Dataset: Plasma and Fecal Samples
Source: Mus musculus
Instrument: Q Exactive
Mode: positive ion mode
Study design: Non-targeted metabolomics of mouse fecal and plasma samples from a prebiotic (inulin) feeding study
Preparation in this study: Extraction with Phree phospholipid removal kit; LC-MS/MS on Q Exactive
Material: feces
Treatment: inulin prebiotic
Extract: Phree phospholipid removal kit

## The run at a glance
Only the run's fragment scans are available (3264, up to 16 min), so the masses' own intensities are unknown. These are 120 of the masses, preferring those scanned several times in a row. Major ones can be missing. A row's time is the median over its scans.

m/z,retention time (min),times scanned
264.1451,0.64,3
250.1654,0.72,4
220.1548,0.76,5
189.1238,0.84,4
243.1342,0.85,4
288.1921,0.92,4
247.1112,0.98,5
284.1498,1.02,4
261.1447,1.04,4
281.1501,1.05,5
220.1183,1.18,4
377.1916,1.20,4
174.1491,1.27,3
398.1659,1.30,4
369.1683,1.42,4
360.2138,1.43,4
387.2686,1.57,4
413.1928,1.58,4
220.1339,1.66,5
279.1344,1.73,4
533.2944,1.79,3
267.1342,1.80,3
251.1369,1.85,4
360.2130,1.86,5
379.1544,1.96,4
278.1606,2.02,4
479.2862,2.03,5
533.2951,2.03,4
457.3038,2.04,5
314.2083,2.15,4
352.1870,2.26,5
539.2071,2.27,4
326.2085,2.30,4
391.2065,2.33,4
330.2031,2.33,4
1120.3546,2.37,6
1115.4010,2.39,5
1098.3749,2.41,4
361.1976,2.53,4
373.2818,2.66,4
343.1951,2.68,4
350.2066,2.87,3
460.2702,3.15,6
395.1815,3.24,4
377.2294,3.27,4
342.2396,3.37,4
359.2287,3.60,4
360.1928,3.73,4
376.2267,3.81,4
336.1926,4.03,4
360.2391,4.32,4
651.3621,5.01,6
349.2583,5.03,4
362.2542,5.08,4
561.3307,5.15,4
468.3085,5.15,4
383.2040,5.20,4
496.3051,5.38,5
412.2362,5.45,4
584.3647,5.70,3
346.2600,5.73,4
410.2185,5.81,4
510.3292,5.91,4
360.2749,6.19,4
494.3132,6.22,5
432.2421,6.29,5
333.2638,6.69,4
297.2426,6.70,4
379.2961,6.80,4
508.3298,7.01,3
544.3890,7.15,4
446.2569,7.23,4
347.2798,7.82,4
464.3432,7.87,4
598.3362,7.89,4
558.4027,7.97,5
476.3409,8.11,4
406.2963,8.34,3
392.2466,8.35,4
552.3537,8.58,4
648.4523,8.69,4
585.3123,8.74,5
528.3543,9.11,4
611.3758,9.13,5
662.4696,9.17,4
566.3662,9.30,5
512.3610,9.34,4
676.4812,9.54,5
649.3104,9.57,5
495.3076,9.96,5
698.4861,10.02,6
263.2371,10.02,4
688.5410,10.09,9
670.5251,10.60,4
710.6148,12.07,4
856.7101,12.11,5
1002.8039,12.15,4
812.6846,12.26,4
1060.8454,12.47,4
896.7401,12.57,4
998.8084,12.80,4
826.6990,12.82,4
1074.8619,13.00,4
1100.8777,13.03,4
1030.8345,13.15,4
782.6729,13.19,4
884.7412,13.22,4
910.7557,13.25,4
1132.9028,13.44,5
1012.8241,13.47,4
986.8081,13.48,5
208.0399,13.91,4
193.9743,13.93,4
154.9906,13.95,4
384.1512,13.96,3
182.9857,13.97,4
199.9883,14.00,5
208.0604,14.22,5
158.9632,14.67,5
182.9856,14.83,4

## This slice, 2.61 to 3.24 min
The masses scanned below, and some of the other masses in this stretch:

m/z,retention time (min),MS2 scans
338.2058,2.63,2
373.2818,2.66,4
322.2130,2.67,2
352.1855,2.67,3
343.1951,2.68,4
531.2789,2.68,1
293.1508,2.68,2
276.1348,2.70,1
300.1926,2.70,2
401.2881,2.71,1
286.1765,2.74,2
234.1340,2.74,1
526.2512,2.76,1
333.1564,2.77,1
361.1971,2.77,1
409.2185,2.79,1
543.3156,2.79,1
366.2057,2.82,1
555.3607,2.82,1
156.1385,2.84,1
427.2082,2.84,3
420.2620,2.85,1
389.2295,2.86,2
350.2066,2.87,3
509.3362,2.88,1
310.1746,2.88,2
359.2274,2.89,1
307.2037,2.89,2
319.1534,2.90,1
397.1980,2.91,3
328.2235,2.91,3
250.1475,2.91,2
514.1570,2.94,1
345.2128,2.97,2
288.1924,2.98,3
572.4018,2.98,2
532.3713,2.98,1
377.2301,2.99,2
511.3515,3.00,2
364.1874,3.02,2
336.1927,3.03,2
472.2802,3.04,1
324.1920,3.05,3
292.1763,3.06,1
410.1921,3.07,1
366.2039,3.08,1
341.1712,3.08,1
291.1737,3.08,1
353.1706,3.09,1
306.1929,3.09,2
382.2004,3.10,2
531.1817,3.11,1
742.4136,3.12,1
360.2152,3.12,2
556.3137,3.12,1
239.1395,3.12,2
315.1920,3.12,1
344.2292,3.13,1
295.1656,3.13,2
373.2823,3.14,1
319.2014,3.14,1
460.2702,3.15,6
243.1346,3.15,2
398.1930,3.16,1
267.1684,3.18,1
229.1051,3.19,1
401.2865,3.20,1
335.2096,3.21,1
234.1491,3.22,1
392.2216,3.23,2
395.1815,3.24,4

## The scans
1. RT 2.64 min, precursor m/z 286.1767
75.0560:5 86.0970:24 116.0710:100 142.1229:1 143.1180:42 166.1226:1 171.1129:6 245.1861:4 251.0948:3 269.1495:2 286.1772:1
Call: C13H24N3O4+; most likely C13H23N3O4 as [M+H]+. No structure assigned. Confidence 0.97. Likely class: Carboxylic acids and derivatives.
Peaks:
- 75.0560 = C2H7N2O+
- 86.0970 = C5H12N+
- 116.0710 = C5H10NO2+
- 143.1180 = C7H15N2O+
- 171.1129 = C8H15N2O2+
- 286.1772 = precursor
Ranked candidates for C13H23N3O4 [M+H]+:
- Gly-Leu-Pro, CC(C)CC(NC(=O)CN)C(=O)N1CCCC1C(=O)O (0.14)
- Ala-Val-Pro, CC(N)C(=O)NC(C(=O)N1CCCC1C(=O)O)C(C)C (0.09)
- Gly-Ile-Pro, CCC(C)C(NC(=O)CN)C(=O)N1CCCC1C(=O)O (0.06)
- CC(C)CC(N)C(=O)NCC(=O)N1CCCC1C(=O)O (0.06)
- Val-Ala-Pro, CC(NC(=O)C(N)C(C)C)C(=O)N1CCCC1C(=O)O (0.03)
- none of these (0.62)

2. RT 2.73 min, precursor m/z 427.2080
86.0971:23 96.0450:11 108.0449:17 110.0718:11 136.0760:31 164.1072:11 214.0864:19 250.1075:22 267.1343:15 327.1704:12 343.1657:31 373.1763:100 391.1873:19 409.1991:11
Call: Tentative composition C20H31N2O8+. Confidence 0.50.
Peaks:
- 86.0971 = C5H12N+
- 96.0450 = C5H6NO+
- 108.0449 = C6H6NO+
- 136.0760 = C8H10NO+
- 164.1072 = C10H14NO+
- 214.0864 = C13H12NO2+
- 250.1075 = C13H16NO4+
- 267.1343 = C13H19N2O4+
- 327.1704 = C19H23N2O3+
- 343.1657 = C19H23N2O4+
- 373.1763 = C20H25N2O5+ loss of 3 H2O
- 391.1873 = C20H27N2O6+ loss of 2 H2O
- 409.1991 = C20H29N2O7+ loss of H2O

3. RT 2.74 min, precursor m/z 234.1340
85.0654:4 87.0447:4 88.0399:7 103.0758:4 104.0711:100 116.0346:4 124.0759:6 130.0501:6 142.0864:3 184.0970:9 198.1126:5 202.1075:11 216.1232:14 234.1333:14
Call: [M+H]+ of C10H19NO5; best candidate, uncertain: Methyl pantothenate, COC(=O)CCNC(=O)C(O)C(C)(C)CO. Confidence 0.64. Likely class: Carboxylic acids and derivatives.
Peaks:
- 85.0654 = C5H9O+
- 88.0399 = C3H6NO2+
- 104.0711 = C4H10NO2+
- 124.0759 = C7H10NO+
- 130.0501 = C5H8NO3+
- 184.0970 = C9H14NO3+
- 198.1126 = C10H16NO3+ loss of 2 H2O
- 202.1075 = C9H16NO4+ loss of CH4O
- 216.1232 = C10H18NO4+ loss of H2O
- 234.1333 = precursor
Ranked candidates for C10H19NO5 [M+H]+:
- Methyl pantothenate, COC(=O)CCNC(=O)C(O)C(C)(C)CO (0.64)
- none of these (0.36)

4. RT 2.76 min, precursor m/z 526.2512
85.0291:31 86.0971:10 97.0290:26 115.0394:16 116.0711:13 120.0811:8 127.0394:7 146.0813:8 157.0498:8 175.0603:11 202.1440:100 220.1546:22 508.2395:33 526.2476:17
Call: Losses from the precursor: C12H20O10 to 202.1440. Fragments with one fitting formula: 146.0813 C6H12NO3+, 120.0811 C8H10N+, 116.0711 C5H10NO2+, 115.0394 C5H7O3+, 97.0290 C5H5O2+, 86.0971 C5H12N+, 85.0291 C4H5O2+.

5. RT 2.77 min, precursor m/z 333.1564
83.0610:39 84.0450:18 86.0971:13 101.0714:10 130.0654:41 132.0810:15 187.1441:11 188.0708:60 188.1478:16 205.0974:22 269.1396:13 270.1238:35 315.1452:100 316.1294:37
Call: Tentatively Glutaminyl-tryptophan, NC(=O)CCC(N)C(=O)NC(Cc1c[nH]c2ccccc12)C(=O)O or a related isomer (C16H20N4O4, [M+H]+). Confidence 0.64.
Peaks:
- 83.0610 = C4H7N2+
- 84.0450 = C4H6NO+
- 86.0971 = C5H12N+
- 101.0714 = C4H9N2O+
- 130.0654 = C9H8N+
- 132.0810 = C9H10N+
- 188.0708 = C11H10NO2+
- 205.0974 = C11H13N2O2+
- 269.1396 = C15H17N4O+ loss of CH2O2 + H2O
- 270.1238 = C15H16N3O2+ loss of CH5NO2
- 315.1452 = C16H19N4O3+ loss of H2O
- 316.1294 = C16H18N3O4+ loss of NH3

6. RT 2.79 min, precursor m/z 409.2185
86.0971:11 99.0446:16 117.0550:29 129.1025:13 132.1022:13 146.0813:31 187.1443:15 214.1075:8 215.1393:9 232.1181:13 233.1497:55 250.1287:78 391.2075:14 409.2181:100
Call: C17H33N2O9+; most likely C17H32N2O9 as [M+H]+. No structure assigned. Confidence 0.87.
Peaks:
- 86.0971 = C5H12N+
- 99.0446 = C5H7O2+
- 117.0550 = C5H9O3+
- 129.1025 = C6H13N2O+
- 132.1022 = C6H14NO2+
- 146.0813 = C6H12NO3+
- 187.1443 = C9H19N2O2+
- 214.1075 = C10H16NO4+
- 215.1393 = C10H19N2O3+
- 232.1181 = C10H18NO5+
- 233.1497 = C10H21N2O4+
- 250.1287 = C10H20NO6+
- 391.2075 = C17H31N2O8+ loss of H2O
- 409.2181 = precursor

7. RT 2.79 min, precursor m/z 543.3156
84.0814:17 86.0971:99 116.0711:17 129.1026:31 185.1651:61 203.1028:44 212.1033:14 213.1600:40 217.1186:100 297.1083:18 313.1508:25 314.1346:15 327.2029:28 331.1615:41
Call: Tentative composition C24H43N6O8+. Confidence 0.53.
Peaks:
- 84.0814 = C5H10N+
- 86.0971 = C5H12N+
- 116.0711 = C5H10NO2+
- 129.1026 = C6H13N2O+
- 185.1651 = C10H21N2O+
- 203.1028 = C8H15N2O4+
- 212.1033 = C9H14N3O3+
- 213.1600 = C11H21N2O2+
- 217.1186 = C9H17N2O4+
- 297.1083 = C13H17N2O6+
- 313.1508 = C13H21N4O5+
- 314.1346 = C13H20N3O6+
- 331.1615 = C13H23N4O6+

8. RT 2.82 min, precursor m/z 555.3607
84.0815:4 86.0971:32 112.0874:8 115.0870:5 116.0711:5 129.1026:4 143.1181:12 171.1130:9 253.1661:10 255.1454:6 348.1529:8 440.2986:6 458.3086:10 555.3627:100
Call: Fragments with one fitting formula: 116.0711 C5H10NO2+, 115.0870 C5H11N2O+, 86.0971 C5H12N+, 84.0815 C5H10N+.

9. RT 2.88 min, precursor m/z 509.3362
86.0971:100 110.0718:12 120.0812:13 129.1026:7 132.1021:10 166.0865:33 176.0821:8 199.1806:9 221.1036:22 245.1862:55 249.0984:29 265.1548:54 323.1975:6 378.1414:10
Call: Fragments with one fitting formula: 120.0812 C8H10N+, 86.0971 C5H12N+.

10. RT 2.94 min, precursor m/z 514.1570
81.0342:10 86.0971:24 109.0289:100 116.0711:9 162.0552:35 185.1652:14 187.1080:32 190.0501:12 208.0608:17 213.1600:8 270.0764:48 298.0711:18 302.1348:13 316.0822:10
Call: C22H28NO13+; most likely C22H27NO13 as [M+H]+. No structure assigned. Confidence 0.86.
Peaks:
- 81.0342 = C5H5O+
- 86.0971 = C5H12N+
- 109.0289 = C6H5O2+
- 116.0711 = C5H10NO2+
- 162.0552 = C9H8NO2+
- 190.0501 = C10H8NO3+
- 208.0608 = C10H10NO4+
- 270.0764 = C15H12NO4+
- 316.0822 = C16H14NO6+

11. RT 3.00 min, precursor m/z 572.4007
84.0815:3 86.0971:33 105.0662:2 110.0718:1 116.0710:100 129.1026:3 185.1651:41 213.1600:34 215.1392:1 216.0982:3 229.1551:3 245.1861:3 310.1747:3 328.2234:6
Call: Fragments with one fitting formula: 116.0710 C5H10NO2+, 86.0971 C5H12N+.

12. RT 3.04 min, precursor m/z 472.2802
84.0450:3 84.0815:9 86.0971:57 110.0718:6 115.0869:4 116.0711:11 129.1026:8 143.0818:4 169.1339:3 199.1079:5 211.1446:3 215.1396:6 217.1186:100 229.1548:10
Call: Fragments with one fitting formula: 116.0711 C5H10NO2+, 86.0971 C5H12N+, 84.0815 C5H10N+. Candidate ion formulas, none certain: C26H38N3O5+, score 0.16.

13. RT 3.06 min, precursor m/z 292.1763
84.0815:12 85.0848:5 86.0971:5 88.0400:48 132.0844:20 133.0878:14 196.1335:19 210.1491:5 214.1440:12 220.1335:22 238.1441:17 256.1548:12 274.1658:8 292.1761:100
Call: Losses from the precursor: H2O to 274.1658, 2 H2O to 256.1548, 3 H2O to 238.1441. Fragments with one fitting formula: 88.0400 C3H6NO2+, 86.0971 C5H12N+, 84.0815 C5H10N+.

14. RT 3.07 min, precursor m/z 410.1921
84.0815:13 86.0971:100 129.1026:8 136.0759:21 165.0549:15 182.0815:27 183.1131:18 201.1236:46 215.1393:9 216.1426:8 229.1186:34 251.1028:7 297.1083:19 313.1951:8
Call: Tentatively Ile-Asp-Tyr, CCC(C)C(N)C(=O)NC(CC(=O)O)C(=O)NC(Cc1ccc(O)cc1)C(=O)O or a related isomer (C19H27N3O7, [M+H]+). Confidence 0.52.
Peaks:
- 84.0815 = C5H10N+
- 86.0971 = C5H12N+
- 129.1026 = C6H13N2O+
- 136.0759 = C8H10NO+
- 165.0549 = C9H9O3+
- 182.0815 = C9H12NO3+
- 183.1131 = C9H15N2O2+
- 201.1236 = C9H17N2O3+
- 215.1393 = C10H19N2O3+
- 229.1186 = C10H17N2O4+
- 251.1028 = C12H15N2O4+
- 297.1083 = C13H17N2O6+
Ranked candidates for C19H27N3O7 [M+H]+:
- Ile-Asp-Tyr, CCC(C)C(N)C(=O)NC(CC(=O)O)C(=O)NC(Cc1ccc(O)cc1)C(=O)O (0.37)
- Leu-Asp-Tyr, CC(C)CC(N)C(=O)NC(CC(=O)O)C(=O)NC(Cc1ccc(O)cc1)C(=O)O (0.08)
- none of these (0.55)

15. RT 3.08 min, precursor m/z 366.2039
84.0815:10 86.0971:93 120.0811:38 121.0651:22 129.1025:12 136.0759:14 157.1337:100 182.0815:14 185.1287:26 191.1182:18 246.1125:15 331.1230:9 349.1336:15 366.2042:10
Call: C18H28N3O5+; most likely C18H27N3O5 as [M+H]+. No structure assigned. Confidence 0.95. Likely class: Polypeptides.
Peaks:
- 84.0815 = C5H10N+
- 86.0971 = C5H12N+
- 120.0811 = C8H10N+
- 121.0651 = C8H9O+
- 129.1025 = C6H13N2O+
- 136.0759 = C8H10NO+
- 157.1337 = C8H17N2O+
- 182.0815 = C9H12NO3+
- 185.1287 = C9H17N2O2+
- 191.1182 = C11H15N2O+
- 246.1125 = C14H16NO3+
- 366.2042 = precursor
Ranked candidates for C18H27N3O5 [M+H]+:
- Ile-Ala-Tyr, CCC(C)C(N)C(=O)NC(C)C(=O)NC(Cc1ccc(O)cc1)C(=O)O (0.17)
- Ala-Ile-Tyr, CCC(C)C(NC(=O)C(C)N)C(=O)NC(Cc1ccc(O)cc1)C(=O)O (0.10)
- Leu-Ala-Tyr, CC(C)CC(N)C(=O)NC(C)C(=O)NC(Cc1ccc(O)cc1)C(=O)O (0.06)
- none of these (0.67)

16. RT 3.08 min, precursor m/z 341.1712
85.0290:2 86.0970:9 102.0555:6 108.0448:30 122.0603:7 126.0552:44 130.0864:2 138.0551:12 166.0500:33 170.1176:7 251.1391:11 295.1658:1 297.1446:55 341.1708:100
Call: Likely metal adduct ion. Confidence 0.56.

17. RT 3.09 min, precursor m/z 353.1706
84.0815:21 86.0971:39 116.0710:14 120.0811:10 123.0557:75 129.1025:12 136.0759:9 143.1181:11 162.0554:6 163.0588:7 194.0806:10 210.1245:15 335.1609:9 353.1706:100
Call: Losses from the precursor: H2O to 335.1609. Candidate ion formulas, none certain: C17H25N2O6+, score 0.86. The first would be C17H24N2O6 as [M+H]+. Assuming C17H25N2O6+: peaks explained: 335.1609 C17H23N2O5+, 194.0806 C10H12NO3+, 162.0554 C9H8NO2+, 143.1181 C7H15N2O+, 136.0759 C8H10NO+, 129.1025 C6H13N2O+, 123.0557 C6H7N2O+, 120.0811 C8H10N+, 116.0710 C5H10NO2+, 86.0971 C5H12N+, 84.0815 C5H10N+.

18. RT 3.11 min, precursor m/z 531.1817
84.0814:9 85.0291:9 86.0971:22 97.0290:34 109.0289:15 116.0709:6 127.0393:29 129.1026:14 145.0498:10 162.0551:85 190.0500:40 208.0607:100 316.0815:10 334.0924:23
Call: Fragments with one fitting formula: 116.0709 C5H10NO2+, 109.0289 C6H5O2+, 97.0290 C5H5O2+, 86.0971 C5H12N+, 85.0291 C4H5O2+, 84.0814 C5H10N+. Candidate ion formulas, none certain: C22H31N2O13+, score 0.25.

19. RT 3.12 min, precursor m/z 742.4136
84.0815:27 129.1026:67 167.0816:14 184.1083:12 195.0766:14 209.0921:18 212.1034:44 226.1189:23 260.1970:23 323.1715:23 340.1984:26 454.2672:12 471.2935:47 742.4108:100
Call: Fragments with one fitting formula: 84.0815 C5H10N+.

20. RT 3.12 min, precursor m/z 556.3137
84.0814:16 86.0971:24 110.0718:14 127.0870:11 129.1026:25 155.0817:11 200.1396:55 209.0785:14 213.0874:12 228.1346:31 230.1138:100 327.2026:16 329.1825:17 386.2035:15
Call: Fragments with one fitting formula: 127.0870 C6H11N2O+, 86.0971 C5H12N+, 84.0814 C5H10N+. Candidate ion formulas, none certain: C29H42N5O6+, score 0.27.

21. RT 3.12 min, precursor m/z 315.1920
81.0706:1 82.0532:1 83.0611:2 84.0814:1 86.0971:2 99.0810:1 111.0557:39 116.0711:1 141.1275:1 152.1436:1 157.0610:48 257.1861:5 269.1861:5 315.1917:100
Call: Tentative composition C15H27N2O5+. This scan alone may not settle the call. Confidence 0.59.
Peaks:
- 111.0557 = C5H7N2O+
- 157.0610 = C6H9N2O3+
- 257.1861 = C13H25N2O3+ loss of C2H2O2
- 269.1861 = C14H25N2O3+ loss of CH2O2
- 315.1917 = precursor

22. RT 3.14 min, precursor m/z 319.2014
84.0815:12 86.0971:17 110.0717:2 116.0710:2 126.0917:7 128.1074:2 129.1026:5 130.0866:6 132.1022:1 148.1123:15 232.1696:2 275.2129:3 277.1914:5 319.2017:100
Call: C18H27N2O3+; most likely C18H26N2O3 as [M+H]+. No structure assigned. Confidence 0.76.
Peaks:
- 84.0815 = C5H10N+
- 86.0971 = C5H12N+
- 116.0710 = C5H10NO2+
- 126.0917 = C7H12NO+
- 128.1074 = C7H14NO+
- 129.1026 = C6H13N2O+
- 130.0866 = C6H12NO2+
- 132.1022 = C6H14NO2+
- 148.1123 = C10H14N+
- 232.1696 = C15H22NO+ loss of C3H5NO2
- 275.2129 = C17H27N2O+ loss of CO2
- 277.1914 = C16H25N2O2+ loss of C2H2O
- 319.2017 = precursor

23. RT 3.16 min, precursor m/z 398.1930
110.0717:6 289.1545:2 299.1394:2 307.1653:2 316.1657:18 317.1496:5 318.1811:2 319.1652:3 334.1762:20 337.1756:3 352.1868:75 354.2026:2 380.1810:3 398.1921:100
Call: Tentative composition C18H28N3O7+. Confidence 0.64.
Peaks:
- 110.0717 = C5H8N3+
- 316.1657 = C17H22N3O3+
- 317.1496 = C17H21N2O4+
- 319.1652 = C17H23N2O4+ loss of CH5NO3
- 334.1762 = C17H24N3O4+ loss of CH2O2 + H2O
- 337.1756 = C17H25N2O5+ loss of CH3NO2
- 352.1868 = C17H26N3O5+ loss of CH2O2
- 398.1921 = precursor

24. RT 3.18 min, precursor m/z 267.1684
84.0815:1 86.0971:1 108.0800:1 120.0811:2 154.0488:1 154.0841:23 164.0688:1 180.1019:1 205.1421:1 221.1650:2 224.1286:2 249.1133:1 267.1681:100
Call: Tentatively Leucylleucine, CC(C)CC(N)C(=O)NC(CC(C)C)C(=O)O or a related isomer (C12H24N2O3, [M+Na]+). Confidence 0.56. Likely class: Carboxylic acids and derivatives.
Peaks:
- 86.0971 = C5H12N+
- 120.0811 = C8H10N+
- 154.0488 = C5H9NNaO3+
- 154.0841 = C6H13NNaO2+
- 180.1019 = C10H14NO2+
- 267.1681 = precursor
Ranked candidates for C12H24N2O3 [M+Na]+:
- Leucylleucine, CC(C)CC(N)C(=O)NC(CC(C)C)C(=O)O (0.25)
- Isoleucylisoleucine, CCC(C)C(N)C(=O)NC(C(=O)O)C(C)CC (0.16)
- H-Ile-Leu-OH, CCC(C)C(N)C(=O)NC(CC(C)C)C(=O)O (0.13)
- H-Leu-Ile-OH, CCC(C)C(NC(=O)C(N)CC(C)C)C(=O)O (0.04)
- none of these (0.42)

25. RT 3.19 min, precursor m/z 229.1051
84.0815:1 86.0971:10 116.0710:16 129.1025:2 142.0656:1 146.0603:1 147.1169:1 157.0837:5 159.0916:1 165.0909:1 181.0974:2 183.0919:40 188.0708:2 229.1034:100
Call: Fragments with one fitting formula: 86.0971 C5H12N+.

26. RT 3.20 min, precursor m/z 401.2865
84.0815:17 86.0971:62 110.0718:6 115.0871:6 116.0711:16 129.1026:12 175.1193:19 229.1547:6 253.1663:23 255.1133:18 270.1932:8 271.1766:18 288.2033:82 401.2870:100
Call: Tentatively Ile-Arg-Leu, CCC(C)C(N)C(=O)NC(CCCN=C(N)N)C(=O)NC(CC(C)C)C(=O)O or a related isomer (C18H36N6O4, [M+H]+). Confidence 0.52.
Peaks:
- 84.0815 = C5H10N+
- 86.0971 = C5H12N+
- 110.0718 = C5H8N3+
- 115.0871 = C5H11N2O+
- 116.0711 = C5H10NO2+
- 129.1026 = C6H13N2O+
- 175.1193 = C6H15N4O2+
- 229.1547 = C11H21N2O3+
- 253.1663 = C12H21N4O2+
- 270.1932 = C12H24N5O2+
- 271.1766 = C12H23N4O3+
- 288.2033 = C12H26N5O3+
- 401.2870 = precursor

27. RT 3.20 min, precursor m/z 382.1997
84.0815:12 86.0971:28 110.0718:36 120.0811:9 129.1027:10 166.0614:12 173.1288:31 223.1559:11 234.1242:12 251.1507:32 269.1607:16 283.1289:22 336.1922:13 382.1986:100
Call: Tentative composition C18H28N3O6+. This scan alone may not settle the call. Confidence 0.69.
Peaks:
- 84.0815 = C5H10N+
- 86.0971 = C5H12N+
- 110.0718 = C5H8N3+
- 120.0811 = C8H10N+
- 129.1027 = C6H13N2O+
- 166.0614 = C7H8N3O2+
- 173.1288 = C8H17N2O2+
- 223.1559 = C10H23O5+
- 234.1242 = C12H16N3O2+
- 251.1507 = C11H23O6+
- 283.1289 = C13H19N2O5+ loss of C5H9NO
- 336.1922 = C17H26N3O4+ loss of CH2O2
- 382.1986 = precursor
Ranked candidates for C18H27N3O6 [M+H]+:
- Ser-Ile-Tyr, CCC(C)C(NC(=O)C(N)CO)C(=O)NC(Cc1ccc(O)cc1)C(=O)O (0.09)
- Ser-Leu-Tyr, CC(C)CC(NC(=O)C(N)CO)C(=O)NC(Cc1ccc(O)cc1)C(=O)O (0.08)
- Ile-Ser-Tyr, CCC(C)C(N)C(=O)NC(CO)C(=O)NC(Cc1ccc(O)cc1)C(=O)O (0.08)
- Leu-Ser-Tyr, CC(C)CC(N)C(=O)NC(CO)C(=O)NC(Cc1ccc(O)cc1)C(=O)O (0.03)
- Thr-Val-Tyr, CC(C)C(NC(=O)C(N)C(C)O)C(=O)NC(Cc1ccc(O)cc1)C(=O)O (0.03)
- none of these (0.69)

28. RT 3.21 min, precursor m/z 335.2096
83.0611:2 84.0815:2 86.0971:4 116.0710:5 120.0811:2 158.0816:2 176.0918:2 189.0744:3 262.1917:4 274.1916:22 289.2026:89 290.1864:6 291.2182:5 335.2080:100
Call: Fragments with one fitting formula: 116.0710 C5H10NO2+. Candidate ion formulas, none certain: C17H27N4O3+, score 0.22.

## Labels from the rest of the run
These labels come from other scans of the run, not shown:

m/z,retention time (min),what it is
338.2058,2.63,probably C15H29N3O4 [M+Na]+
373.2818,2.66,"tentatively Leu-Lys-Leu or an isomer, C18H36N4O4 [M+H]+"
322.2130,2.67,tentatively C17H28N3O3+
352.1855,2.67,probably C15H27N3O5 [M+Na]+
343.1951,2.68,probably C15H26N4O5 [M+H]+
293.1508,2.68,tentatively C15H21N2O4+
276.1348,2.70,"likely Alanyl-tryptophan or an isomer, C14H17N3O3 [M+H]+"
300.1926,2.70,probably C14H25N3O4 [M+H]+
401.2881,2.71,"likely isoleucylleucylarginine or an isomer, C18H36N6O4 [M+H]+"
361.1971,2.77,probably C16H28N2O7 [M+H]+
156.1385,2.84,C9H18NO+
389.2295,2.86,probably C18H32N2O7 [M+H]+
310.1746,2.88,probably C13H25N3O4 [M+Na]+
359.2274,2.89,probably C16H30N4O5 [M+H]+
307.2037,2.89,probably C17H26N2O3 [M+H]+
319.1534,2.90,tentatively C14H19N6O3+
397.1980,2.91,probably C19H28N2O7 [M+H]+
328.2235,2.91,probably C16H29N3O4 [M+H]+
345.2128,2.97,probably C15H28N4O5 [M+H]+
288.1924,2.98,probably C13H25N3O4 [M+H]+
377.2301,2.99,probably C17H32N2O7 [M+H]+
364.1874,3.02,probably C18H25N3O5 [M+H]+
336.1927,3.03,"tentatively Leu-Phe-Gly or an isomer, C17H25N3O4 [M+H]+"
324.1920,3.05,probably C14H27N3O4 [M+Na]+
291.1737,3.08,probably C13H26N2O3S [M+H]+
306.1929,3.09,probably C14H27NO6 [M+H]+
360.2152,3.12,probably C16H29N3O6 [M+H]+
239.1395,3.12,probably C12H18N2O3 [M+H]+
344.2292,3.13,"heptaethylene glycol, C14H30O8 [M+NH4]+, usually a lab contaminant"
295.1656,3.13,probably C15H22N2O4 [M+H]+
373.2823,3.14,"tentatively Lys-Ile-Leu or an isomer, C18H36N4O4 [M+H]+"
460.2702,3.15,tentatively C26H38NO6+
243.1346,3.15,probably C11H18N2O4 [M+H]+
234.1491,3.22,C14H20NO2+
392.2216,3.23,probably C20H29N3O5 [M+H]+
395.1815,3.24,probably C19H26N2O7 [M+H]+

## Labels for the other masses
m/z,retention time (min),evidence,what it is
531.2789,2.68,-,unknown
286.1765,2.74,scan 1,probably C13H23N3O4 [M+H]+
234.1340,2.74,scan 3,"tentatively Methyl pantothenate, C10H19NO5 [M+H]+"
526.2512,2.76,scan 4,unknown
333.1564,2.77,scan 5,"tentatively Glutaminyl-tryptophan or an isomer, C16H20N4O4 [M+H]+"
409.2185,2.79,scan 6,probably C17H32N2O9 [M+H]+
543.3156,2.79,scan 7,tentatively C24H43N6O8+
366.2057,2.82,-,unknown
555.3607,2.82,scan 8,unknown
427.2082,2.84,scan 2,tentatively C20H31N2O8+
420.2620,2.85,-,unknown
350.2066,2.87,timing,probably [M+Na]+ of the molecule that gives 328.2235 (C16H29N3O4)
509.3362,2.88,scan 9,unknown
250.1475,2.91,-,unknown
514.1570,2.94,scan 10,probably C22H27NO13 [M+H]+
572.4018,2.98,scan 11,unknown
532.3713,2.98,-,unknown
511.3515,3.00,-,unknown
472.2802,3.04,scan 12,unknown
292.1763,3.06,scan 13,unknown
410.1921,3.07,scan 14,"tentatively Ile-Asp-Tyr or an isomer, C19H27N3O7 [M+H]+"
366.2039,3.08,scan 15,probably C18H27N3O5 [M+H]+
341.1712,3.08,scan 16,probably a metal adduct ion
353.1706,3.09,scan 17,unknown
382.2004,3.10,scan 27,tentatively C18H28N3O6+
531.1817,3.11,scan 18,unknown
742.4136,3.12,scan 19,unknown
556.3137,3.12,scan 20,unknown
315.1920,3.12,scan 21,tentatively C15H27N2O5+
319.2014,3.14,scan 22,probably C18H26N2O3 [M+H]+
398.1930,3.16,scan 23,tentatively C18H28N3O7+
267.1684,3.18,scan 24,"tentatively Leucylleucine or an isomer, C12H24N2O3 [M+Na]+"
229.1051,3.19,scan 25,unknown
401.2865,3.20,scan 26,"tentatively Ile-Arg-Leu or an isomer, C18H36N6O4 [M+H]+"
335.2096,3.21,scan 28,unknown

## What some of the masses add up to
- At 2.91 min, 2 masses probably come from one molecule, C16H29N3O4: 328.2235 [M+H]+ and 350.2066 [M+Na]+.